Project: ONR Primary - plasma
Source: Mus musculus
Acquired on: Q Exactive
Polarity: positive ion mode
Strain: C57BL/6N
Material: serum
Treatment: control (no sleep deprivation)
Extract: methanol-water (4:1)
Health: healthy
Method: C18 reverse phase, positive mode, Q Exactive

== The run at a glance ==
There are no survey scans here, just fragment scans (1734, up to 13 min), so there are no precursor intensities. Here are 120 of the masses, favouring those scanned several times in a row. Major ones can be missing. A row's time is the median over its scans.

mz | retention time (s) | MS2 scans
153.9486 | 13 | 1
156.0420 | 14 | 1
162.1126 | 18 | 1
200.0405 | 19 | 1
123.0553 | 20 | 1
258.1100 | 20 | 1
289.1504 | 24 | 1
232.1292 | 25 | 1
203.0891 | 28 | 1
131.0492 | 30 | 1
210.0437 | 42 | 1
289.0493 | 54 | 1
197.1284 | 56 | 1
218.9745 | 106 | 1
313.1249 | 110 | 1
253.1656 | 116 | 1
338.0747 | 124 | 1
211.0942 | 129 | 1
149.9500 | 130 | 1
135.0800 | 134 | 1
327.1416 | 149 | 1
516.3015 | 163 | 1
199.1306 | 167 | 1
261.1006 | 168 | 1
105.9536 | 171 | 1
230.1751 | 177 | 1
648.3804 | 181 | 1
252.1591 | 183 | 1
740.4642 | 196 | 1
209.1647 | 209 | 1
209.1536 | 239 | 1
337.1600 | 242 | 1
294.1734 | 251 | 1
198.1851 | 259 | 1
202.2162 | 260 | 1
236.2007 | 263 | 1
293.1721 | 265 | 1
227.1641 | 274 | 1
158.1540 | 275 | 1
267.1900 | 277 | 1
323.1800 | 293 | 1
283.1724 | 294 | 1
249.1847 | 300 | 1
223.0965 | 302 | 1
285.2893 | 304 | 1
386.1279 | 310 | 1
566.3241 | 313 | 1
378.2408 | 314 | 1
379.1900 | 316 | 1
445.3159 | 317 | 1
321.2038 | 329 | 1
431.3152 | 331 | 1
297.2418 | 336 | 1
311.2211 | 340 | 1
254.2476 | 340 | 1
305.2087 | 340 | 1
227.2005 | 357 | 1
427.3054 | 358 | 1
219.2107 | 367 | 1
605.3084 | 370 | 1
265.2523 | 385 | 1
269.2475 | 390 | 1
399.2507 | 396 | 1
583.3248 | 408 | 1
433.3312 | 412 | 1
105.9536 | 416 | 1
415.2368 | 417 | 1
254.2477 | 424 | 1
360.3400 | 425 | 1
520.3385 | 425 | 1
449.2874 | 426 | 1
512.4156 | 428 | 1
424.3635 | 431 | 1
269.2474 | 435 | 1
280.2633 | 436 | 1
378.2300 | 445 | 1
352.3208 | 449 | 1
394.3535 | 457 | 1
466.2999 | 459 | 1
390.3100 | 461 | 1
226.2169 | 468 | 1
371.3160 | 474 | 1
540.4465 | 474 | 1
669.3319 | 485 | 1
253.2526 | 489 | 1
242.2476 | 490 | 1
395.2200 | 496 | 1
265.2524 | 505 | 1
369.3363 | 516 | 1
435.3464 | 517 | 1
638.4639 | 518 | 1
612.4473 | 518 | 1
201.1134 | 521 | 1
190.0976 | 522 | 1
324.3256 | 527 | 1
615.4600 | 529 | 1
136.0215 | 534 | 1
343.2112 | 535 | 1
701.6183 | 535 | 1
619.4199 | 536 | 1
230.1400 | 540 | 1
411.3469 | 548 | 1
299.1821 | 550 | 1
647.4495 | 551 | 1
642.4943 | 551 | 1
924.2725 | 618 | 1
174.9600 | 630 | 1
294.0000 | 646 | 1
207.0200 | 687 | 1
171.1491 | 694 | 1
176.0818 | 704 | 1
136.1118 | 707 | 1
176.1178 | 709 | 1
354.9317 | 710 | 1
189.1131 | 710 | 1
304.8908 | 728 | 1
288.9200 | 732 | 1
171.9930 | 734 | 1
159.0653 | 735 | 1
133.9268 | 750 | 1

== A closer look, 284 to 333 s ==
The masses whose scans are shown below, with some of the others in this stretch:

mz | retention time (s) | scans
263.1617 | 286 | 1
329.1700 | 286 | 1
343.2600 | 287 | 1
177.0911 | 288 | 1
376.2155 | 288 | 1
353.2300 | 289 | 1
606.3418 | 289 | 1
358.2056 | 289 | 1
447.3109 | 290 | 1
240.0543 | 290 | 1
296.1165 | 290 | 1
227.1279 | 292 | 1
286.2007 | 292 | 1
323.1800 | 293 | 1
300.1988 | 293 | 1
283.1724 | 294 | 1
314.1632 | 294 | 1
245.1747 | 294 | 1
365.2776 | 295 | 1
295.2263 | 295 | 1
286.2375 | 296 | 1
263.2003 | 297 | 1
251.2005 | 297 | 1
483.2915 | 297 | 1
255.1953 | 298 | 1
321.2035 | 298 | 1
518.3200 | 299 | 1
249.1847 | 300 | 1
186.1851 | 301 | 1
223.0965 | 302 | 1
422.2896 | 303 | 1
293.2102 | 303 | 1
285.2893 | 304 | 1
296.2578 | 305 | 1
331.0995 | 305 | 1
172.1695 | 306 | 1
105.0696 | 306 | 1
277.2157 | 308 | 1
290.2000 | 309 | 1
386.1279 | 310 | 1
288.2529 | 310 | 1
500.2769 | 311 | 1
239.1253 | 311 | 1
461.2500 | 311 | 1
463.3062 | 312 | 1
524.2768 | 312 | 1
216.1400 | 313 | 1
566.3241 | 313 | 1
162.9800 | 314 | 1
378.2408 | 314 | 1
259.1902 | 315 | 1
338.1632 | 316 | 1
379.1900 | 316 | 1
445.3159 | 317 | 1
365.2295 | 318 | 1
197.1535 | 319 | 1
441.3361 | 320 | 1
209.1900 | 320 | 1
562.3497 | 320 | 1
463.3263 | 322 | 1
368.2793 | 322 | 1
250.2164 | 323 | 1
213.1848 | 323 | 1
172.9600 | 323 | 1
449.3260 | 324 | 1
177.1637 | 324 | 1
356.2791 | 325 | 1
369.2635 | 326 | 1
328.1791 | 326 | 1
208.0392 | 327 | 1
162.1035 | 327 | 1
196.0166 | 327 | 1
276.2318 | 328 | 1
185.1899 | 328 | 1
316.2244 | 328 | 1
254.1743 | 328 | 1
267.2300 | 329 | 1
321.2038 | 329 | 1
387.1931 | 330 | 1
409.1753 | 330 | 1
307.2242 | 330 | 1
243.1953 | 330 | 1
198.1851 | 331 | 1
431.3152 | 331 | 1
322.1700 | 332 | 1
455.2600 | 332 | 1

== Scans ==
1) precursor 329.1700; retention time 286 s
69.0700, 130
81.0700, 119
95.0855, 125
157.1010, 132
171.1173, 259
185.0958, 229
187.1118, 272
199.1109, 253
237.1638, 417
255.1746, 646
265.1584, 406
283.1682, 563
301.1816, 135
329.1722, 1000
Low-mass fragments fit 171.1173 C13H15+, 157.1010 C12H13+, 95.0855 C7H11+, 81.0700 C6H9+, 69.0700 C5H9+.

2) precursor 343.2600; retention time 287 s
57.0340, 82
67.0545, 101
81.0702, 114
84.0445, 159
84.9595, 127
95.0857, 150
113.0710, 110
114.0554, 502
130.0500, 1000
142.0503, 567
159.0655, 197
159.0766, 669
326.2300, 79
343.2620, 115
Low-mass fragments fit 159.0766 C6H11N2O3+, 159.0655 C7H11O4+, 142.0503 C6H8NO3+, 130.0500 C5H8NO3+, 114.0554 C5H8NO2+, 113.0710 C5H9N2O+, 95.0857 C7H11+, 84.0445 C4H6NO+, 81.0702 C6H9+, 67.0545 C5H7+, 57.0340 C3H5O+. Often a marker: 84.0445 (glutamate or glutamine fragment); isomers are possible.

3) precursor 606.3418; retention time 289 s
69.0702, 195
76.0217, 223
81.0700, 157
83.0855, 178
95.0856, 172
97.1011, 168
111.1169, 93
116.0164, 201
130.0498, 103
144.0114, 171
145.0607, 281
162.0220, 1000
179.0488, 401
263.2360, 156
Likely formula C28H51N3O9S ([M+H]+, ion C28H52N3O9S+).
Peak formulas, by exact mass:
69.0702 = C5H9+
76.0217 = C2H6NS+
81.0700 = C6H9+
83.0855 = C6H11+
95.0856 = C7H11+
97.1011 = C7H13+
111.1169 = C8H15+
116.0164 = C4H6NOS+
130.0498 = C5H8NO3+
144.0114 = C5H6NO2S+
145.0607 = C5H9N2O3+
162.0220 = C5H8NO3S+

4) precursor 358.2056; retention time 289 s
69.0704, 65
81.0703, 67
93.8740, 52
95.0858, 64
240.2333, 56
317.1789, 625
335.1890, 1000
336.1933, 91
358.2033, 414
Low-mass fragments fit 95.0858 C7H11+, 81.0703 C6H9+, 69.0704 C5H9+.

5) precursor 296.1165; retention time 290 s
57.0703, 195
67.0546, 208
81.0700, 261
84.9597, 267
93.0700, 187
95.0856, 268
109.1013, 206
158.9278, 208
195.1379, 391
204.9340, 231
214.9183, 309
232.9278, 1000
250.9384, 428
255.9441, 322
Low-mass fragments fit 109.1013 C8H13+, 95.0856 C7H11+, 93.0700 C7H9+, 81.0700 C6H9+, 67.0546 C5H7+, 57.0703 C4H9+.

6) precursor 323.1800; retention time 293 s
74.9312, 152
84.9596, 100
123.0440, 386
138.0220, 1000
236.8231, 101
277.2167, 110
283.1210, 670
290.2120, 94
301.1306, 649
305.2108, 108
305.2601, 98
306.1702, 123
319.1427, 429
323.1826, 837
Low-mass fragments fit 123.0440 C7H7O2+.

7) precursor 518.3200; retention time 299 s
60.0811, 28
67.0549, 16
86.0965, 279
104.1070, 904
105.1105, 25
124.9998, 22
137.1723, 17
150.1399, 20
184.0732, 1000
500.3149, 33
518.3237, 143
Low-mass fragments fit 104.1070 C5H14NO+, 86.0965 C5H12N+. Often a marker: 104.1070 (choline); isomers are possible. Formula candidates: C24H50NNaO7P+, score 0.28.

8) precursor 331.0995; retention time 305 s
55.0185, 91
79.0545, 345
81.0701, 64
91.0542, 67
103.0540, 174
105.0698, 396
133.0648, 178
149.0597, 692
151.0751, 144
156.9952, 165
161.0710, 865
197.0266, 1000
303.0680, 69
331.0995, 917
Likely 4,4'-Sulfonylbis[2-(prop-2-en-1-yl)phenol], C=CCc1cc(S(=O)(=O)c2ccc(O)c(CC=C)c2)ccc1O (C18H18O4S, [M+H]+).
Structure candidates for C18H18O4S [M+H]+, most likely first:
0.78 4,4'-Sulfonylbis[2-(prop-2-en-1-yl)phenol], C=CCc1cc(S(=O)(=O)c2ccc(O)c(CC=C)c2)ccc1O
0.12 1-prop-2-enoxy-4-(4-prop-2-enoxyphenyl)sulfonylbenzene, C=CCOc1ccc(S(=O)(=O)c2ccc(OCC=C)cc2)cc1
0.10 none of these
Peak formulas, by exact mass:
55.0185 = C3H3O+
79.0545 = C6H7+
81.0701 = C6H9+
91.0542 = C7H7+ benzyl/tropylium
103.0540 = C8H7+
105.0698 = C8H9+
133.0648 = C9H9O+ from *c1ccc(O)c(CC=C)c1
149.0597 = C9H9O2+
151.0751 = C9H11O2+
156.9952 = C6H5O3S+
197.0266 = C9H9O3S+ from *S(=O)(=O)c1ccc(O)c(CC=C)c1
303.0680 = C16H15O4S+
331.0995 = C18H19O4S+ (precursor)

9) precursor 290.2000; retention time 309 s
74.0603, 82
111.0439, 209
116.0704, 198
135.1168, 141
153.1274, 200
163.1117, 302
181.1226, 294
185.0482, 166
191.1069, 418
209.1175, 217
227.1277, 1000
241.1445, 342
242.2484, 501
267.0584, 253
Low-mass fragments fit 153.1274 C10H17O+, 74.0603 C3H8NO+.

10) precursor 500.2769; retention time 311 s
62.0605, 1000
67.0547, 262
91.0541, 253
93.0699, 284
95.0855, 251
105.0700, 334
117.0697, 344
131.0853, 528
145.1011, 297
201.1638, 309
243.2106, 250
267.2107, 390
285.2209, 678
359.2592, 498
Probably LPE 20:5, C25H42NO7P, as [M+H]+.
Peak formulas, by exact mass:
62.0605 = C2H8NO+
67.0547 = C5H7+
91.0541 = C7H7+
93.0699 = C7H9+
95.0855 = C7H11+
105.0700 = C8H9+
117.0697 = C9H9+
131.0853 = C10H11+
145.1011 = C11H13+
201.1638 = C15H21+
243.2106 = C18H27+
267.2107 = C20H27+
285.2209 = C20H29O+
359.2592 = C23H35O3+

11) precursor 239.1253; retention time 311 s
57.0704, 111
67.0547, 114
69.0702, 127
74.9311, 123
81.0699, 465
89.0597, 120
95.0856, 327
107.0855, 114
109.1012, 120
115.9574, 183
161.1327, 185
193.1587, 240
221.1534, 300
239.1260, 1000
Likely formula C11H20O4 ([M+Na]+, ion C11H20NaO4+).
Peak formulas, by exact mass:
57.0704 = C4H9+
67.0547 = C5H7+
69.0702 = C5H9+
81.0699 = C6H9+
89.0597 = C4H9O2+
95.0856 = C7H11+
107.0855 = C8H11+
109.1012 = C8H13+
239.1260 = C11H20NaO4+ (precursor)

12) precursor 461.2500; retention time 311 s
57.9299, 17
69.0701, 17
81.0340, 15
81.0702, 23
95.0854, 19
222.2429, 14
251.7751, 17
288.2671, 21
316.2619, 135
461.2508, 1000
Best ion formula, uncertain: C24H38NaO7+. Another ion of the same compound would help confirm this.
Peak formulas, by exact mass:
69.0701 = C5H9+
81.0340 = C5H5O+
81.0702 = C6H9+
95.0854 = C7H11+
461.2508 = C24H38NaO7+ (precursor)

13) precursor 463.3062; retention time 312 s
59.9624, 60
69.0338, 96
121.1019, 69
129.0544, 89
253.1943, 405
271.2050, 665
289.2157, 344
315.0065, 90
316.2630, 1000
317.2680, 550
Likely formula C27H42O6 ([M+H]+, ion C27H43O6+). Class: Steroids and steroid derivatives.
Peak formulas, by exact mass:
69.0338 = C4H5O+
121.1019 = C9H13+
129.0544 = C6H9O3+
253.1943 = C19H25+
271.2050 = C19H27O+
289.2157 = C19H29O2+
317.2680 = C18H37O4+

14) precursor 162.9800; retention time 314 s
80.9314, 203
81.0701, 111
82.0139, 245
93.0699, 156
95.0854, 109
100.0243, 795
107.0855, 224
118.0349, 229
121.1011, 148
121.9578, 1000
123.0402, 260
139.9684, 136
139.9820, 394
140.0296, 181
No confident match or formula.

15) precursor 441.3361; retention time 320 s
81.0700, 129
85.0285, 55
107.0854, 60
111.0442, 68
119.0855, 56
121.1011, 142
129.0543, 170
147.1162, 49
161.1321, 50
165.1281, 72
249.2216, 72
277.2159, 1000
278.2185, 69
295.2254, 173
Best ion formula, uncertain: C29H45O3+.
Peak formulas, by exact mass:
81.0700 = C6H9+
85.0285 = C4H5O2+
107.0854 = C8H11+
111.0442 = C6H7O2+
119.0855 = C9H11+
121.1011 = C9H13+
129.0543 = C6H9O3+
147.1162 = C11H15+
161.1321 = C12H17+
165.1281 = C11H17O+
249.2216 = C17H29O+
277.2159 = C18H29O2+

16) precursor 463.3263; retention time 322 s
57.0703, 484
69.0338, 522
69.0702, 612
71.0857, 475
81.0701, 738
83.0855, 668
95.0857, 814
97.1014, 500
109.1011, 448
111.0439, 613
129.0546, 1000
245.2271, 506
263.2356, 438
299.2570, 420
Likely formula C24H46O8 ([M+H]+, ion C24H47O8+).
Structure candidates for C24H46O8 [M+H]+, most likely first:
0.09 CCCCCCCCC1OC1CCCCCCCC(=O)OCC(O)C(O)C(O)C(O)CO
0.07 CCCCCCCCC(O)C(O)CCCCCCCC(=O)OCC(O)C1OCC(O)C1O (in silico)
0.84 none of these
Peak formulas, by exact mass:
57.0703 = C4H9+
69.0338 = C4H5O+
69.0702 = C5H9+
71.0857 = C5H11+
81.0701 = C6H9+
83.0855 = C6H11+
95.0857 = C7H11+
97.1014 = C7H13+
109.1011 = C8H13+
111.0439 = C6H7O2+
129.0546 = C6H9O3+
245.2271 = C18H29+
299.2570 = C18H35O3+

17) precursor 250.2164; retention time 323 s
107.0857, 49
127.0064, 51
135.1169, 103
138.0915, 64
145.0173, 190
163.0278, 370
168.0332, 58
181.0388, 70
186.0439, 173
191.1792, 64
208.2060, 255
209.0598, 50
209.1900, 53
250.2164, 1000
The ion is C16H28NO+. Another ion of the same compound would help confirm this.

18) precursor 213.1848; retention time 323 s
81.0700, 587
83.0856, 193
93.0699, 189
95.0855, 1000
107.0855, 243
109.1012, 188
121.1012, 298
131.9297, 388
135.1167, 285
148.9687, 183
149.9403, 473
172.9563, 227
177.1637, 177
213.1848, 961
Likely formula C13H24O2 ([M+H]+, ion C13H25O2+).
Peak formulas, by exact mass:
81.0700 = C6H9+
83.0856 = C6H11+
93.0699 = C7H9+
95.0855 = C7H11+
107.0855 = C8H11+
109.1012 = C8H13+
135.1167 = C10H15+
177.1637 = C13H21+
213.1848 = C13H25O2+ (precursor)

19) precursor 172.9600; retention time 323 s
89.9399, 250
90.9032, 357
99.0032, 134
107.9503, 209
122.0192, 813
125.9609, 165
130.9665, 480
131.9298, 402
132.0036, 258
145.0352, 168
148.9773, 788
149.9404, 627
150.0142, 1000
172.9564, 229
Reads as inorganic or metal-containing ion.

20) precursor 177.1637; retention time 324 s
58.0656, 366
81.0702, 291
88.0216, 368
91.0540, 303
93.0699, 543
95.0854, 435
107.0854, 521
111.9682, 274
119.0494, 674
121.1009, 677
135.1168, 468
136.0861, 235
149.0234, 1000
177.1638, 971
Elutes with scan 18, and the two masses fit one molecule, C13H24O2, as [M+H]+ there and [M+H-2H2O]+ here. That would make the ion C13H21+.
Peak formulas, by exact mass:
81.0702 = C6H9+
91.0540 = C7H7+
93.0699 = C7H9+
95.0854 = C7H11+
107.0854 = C8H11+
121.1009 = C9H13+
135.1168 = C10H15+
177.1638 = C13H21+ (precursor)

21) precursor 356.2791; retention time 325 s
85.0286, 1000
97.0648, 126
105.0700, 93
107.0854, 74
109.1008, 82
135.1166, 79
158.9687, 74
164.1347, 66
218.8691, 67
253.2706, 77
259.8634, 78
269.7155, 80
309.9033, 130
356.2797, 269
Best ion formula, uncertain: C20H38NO4+.
Peak formulas, by exact mass:
85.0286 = C4H5O2+
97.0648 = C6H9O+
105.0700 = C8H9+
107.0854 = C8H11+
109.1008 = C8H13+
135.1166 = C10H15+
356.2797 = C20H38NO4+ (precursor)

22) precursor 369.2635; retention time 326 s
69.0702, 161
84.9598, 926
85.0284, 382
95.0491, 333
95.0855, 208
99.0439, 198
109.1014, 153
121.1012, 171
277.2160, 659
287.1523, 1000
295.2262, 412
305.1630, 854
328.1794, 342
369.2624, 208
Best ion formula, uncertain: C21H37O5+. The call may need more than this one scan. Some main peaks are unassigned, so the spectrum may be mixed.

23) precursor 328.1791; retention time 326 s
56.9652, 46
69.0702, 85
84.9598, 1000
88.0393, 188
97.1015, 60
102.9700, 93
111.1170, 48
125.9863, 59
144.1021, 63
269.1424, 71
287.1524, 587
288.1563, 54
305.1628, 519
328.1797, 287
Low-mass fragments fit 144.1021 C7H14NO2+, 97.1015 C7H13+, 88.0393 C3H6NO2+, 69.0702 C5H9+.

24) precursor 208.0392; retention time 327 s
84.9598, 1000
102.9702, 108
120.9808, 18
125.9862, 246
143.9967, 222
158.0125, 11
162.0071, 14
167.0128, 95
Likely calcium adduct ion: CaC7H10N3O2+.

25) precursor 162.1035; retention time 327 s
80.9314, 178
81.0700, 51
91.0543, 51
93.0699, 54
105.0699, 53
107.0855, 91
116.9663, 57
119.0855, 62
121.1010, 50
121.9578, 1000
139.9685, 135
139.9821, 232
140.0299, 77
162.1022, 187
Low-mass fragments fit 121.1010 C9H13+, 119.0855 C9H11+, 107.0855 C8H11+, 105.0699 C8H9+, 93.0699 C7H9+, 91.0543 C7H7+, 81.0700 C6H9+.

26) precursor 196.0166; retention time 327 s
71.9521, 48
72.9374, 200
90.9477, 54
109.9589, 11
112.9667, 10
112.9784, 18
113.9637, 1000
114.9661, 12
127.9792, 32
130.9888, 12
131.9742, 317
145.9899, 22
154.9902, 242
Reads as inorganic or metal-containing ion.

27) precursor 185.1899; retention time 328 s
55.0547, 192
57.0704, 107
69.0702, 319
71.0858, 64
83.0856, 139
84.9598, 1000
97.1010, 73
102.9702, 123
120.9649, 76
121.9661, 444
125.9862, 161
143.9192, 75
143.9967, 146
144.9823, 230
Best ion formula, uncertain: C12H25O+. Some main peaks are unassigned, so the spectrum may be mixed.

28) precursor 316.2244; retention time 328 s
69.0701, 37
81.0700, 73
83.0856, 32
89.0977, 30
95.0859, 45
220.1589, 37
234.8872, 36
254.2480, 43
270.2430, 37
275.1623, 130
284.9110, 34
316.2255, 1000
Low-mass fragments fit 95.0859 C7H11+, 83.0856 C6H11+, 81.0700 C6H9+, 69.0701 C5H9+.

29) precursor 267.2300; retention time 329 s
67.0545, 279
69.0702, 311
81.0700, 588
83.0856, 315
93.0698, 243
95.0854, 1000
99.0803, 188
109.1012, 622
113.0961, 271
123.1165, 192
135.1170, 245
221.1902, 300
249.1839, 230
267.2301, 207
Low-mass fragments fit 123.1165 C9H15+, 113.0961 C7H13O+, 109.1012 C8H13+, 99.0803 C6H11O+, 95.0854 C7H11+, 93.0698 C7H9+, 83.0856 C6H11+, 81.0700 C6H9+, 67.0545 C5H7+.

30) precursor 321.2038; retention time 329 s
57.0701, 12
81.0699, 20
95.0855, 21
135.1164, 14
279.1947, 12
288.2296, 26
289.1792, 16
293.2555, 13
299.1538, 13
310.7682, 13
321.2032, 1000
Best ion formula, uncertain: C17H30NaO4+. Another ion of the same compound would help confirm this.

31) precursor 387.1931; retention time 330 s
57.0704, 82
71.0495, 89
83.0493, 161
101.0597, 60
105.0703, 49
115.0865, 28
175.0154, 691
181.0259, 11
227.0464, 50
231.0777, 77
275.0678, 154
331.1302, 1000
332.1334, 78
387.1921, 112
Best ion formula, uncertain: C21H27N2O5+.
Peak formulas, by exact mass:
57.0704 = C4H9+
71.0495 = C4H7O+
83.0493 = C5H7O+
101.0597 = C5H9O2+
105.0703 = C8H9+
331.1302 = C17H19N2O5+
387.1921 = C21H27N2O5+ (precursor)

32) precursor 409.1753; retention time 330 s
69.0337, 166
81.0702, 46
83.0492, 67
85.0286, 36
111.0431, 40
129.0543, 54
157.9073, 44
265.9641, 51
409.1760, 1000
Best ion formula, uncertain: C21H26N2NaO5+. Another ion of the same compound would help confirm this.
Peak formulas, by exact mass:
69.0337 = C4H5O+
81.0702 = C6H9+
83.0492 = C5H7O+
85.0286 = C4H5O2+
129.0543 = C6H9O3+
409.1760 = C21H26N2NaO5+ (precursor)

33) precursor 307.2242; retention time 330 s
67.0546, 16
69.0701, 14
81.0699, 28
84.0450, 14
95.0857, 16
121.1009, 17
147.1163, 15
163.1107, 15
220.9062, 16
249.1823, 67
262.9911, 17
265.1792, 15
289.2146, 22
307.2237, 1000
Best ion formula, uncertain: C17H32NaO3+. This scan alone may not settle the call.
Peak formulas, by exact mass:
67.0546 = C5H7+
69.0701 = C5H9+
81.0699 = C6H9+
95.0857 = C7H11+
121.1009 = C9H13+
147.1163 = C11H15+
249.1823 = C14H26NaO2+
289.2146 = C17H30NaO2+
307.2237 = C17H32NaO3+ (precursor)

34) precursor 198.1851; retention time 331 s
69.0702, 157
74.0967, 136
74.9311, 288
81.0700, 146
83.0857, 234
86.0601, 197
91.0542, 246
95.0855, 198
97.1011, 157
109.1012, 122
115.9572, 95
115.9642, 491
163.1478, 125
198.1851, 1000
Best ion formula, uncertain: C12H24NO+.
Peak formulas, by exact mass:
69.0702 = C5H9+
74.0967 = C4H12N+
81.0700 = C6H9+
83.0857 = C6H11+
86.0601 = C4H8NO+
91.0542 = C7H7+
95.0855 = C7H11+
97.1011 = C7H13+
109.1012 = C8H13+
163.1478 = C12H19+
198.1851 = C12H24NO+ (precursor)

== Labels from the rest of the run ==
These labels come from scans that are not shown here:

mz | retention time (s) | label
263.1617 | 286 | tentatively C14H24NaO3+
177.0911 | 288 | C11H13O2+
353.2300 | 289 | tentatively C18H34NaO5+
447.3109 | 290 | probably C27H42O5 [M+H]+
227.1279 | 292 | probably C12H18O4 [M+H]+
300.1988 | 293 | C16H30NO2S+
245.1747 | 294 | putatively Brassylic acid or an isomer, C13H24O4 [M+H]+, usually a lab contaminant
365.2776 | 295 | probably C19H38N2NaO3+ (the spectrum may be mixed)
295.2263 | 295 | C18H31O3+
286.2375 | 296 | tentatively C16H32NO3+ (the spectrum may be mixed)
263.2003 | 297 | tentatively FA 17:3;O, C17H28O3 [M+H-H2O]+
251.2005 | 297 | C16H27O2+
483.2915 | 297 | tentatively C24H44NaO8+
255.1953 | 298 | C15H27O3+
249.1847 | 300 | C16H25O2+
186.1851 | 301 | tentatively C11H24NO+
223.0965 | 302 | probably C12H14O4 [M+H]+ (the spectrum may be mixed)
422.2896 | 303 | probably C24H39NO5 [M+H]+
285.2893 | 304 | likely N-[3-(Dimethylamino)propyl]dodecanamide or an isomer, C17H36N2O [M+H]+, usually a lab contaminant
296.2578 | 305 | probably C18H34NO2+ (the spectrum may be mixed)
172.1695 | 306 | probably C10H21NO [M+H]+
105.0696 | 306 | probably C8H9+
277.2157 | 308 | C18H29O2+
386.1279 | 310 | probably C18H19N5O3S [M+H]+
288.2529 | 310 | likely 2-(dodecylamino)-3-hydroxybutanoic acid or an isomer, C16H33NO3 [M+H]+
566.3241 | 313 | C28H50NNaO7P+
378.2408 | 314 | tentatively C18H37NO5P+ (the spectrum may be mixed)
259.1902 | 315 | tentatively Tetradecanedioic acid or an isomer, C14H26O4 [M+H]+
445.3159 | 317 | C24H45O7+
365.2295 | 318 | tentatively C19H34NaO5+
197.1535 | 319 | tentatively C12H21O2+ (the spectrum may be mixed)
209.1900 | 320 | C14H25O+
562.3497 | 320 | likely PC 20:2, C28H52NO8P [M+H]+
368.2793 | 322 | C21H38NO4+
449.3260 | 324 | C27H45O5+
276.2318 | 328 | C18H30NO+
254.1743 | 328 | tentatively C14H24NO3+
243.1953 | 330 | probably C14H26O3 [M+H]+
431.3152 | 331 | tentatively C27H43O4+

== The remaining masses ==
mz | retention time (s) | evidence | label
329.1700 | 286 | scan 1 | unknown
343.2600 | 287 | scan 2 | unknown
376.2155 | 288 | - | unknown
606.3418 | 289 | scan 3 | probably C28H51N3O9S [M+H]+
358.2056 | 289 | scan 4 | unknown
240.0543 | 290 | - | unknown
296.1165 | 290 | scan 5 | unknown
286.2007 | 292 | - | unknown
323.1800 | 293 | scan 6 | unknown
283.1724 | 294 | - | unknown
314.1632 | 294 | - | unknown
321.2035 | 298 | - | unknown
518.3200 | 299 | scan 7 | unknown
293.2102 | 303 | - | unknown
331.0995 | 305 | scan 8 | likely 4,4'-Sulfonylbis[2-(prop-2-en-1-yl)phenol], C18H18O4S [M+H]+, usually a lab contaminant
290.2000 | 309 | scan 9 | unknown
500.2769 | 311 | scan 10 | likely LPE 20:5, C25H42NO7P [M+H]+
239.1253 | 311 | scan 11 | probably C11H20O4 [M+Na]+
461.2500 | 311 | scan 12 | tentatively C24H38NaO7+
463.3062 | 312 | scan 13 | probably C27H42O6 [M+H]+
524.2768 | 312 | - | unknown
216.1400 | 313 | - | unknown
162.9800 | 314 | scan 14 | unknown
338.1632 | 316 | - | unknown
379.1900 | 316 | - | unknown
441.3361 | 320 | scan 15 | tentatively C29H45O3+
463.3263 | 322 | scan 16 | probably C24H46O8 [M+H]+
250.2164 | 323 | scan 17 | probably C16H28NO+
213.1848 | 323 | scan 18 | probably C13H24O2 [M+H]+
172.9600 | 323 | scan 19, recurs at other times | probably an inorganic or metal-containing ion (perhaps background, or a peak's tail)
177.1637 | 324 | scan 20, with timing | probably [M+H-2H2O]+ of the molecule that gives 213.1848 (C13H24O2)
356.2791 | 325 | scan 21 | tentatively C20H38NO4+
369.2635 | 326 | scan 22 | tentatively C21H37O5+ (the spectrum may be mixed)
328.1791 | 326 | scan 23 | unknown
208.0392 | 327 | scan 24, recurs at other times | probably a calcium adduct ion (perhaps background, or a peak's tail)
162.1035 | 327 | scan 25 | unknown
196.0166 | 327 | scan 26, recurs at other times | probably an inorganic or metal-containing ion (perhaps background, or a peak's tail)
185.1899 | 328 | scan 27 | tentatively C12H25O+ (the spectrum may be mixed)
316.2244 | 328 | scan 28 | unknown
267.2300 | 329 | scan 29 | unknown
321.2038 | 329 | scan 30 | tentatively C17H30NaO4+
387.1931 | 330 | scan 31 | tentatively C21H27N2O5+
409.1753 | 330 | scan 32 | tentatively C21H26N2NaO5+
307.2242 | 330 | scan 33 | tentatively C17H32NaO3+
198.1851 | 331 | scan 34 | tentatively C12H24NO+
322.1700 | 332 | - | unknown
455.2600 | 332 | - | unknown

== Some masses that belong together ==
- At 323 s, 2 masses probably come from one molecule, C13H24O2: 213.1848 [M+H]+ and 177.1637 [M+H-2H2O]+.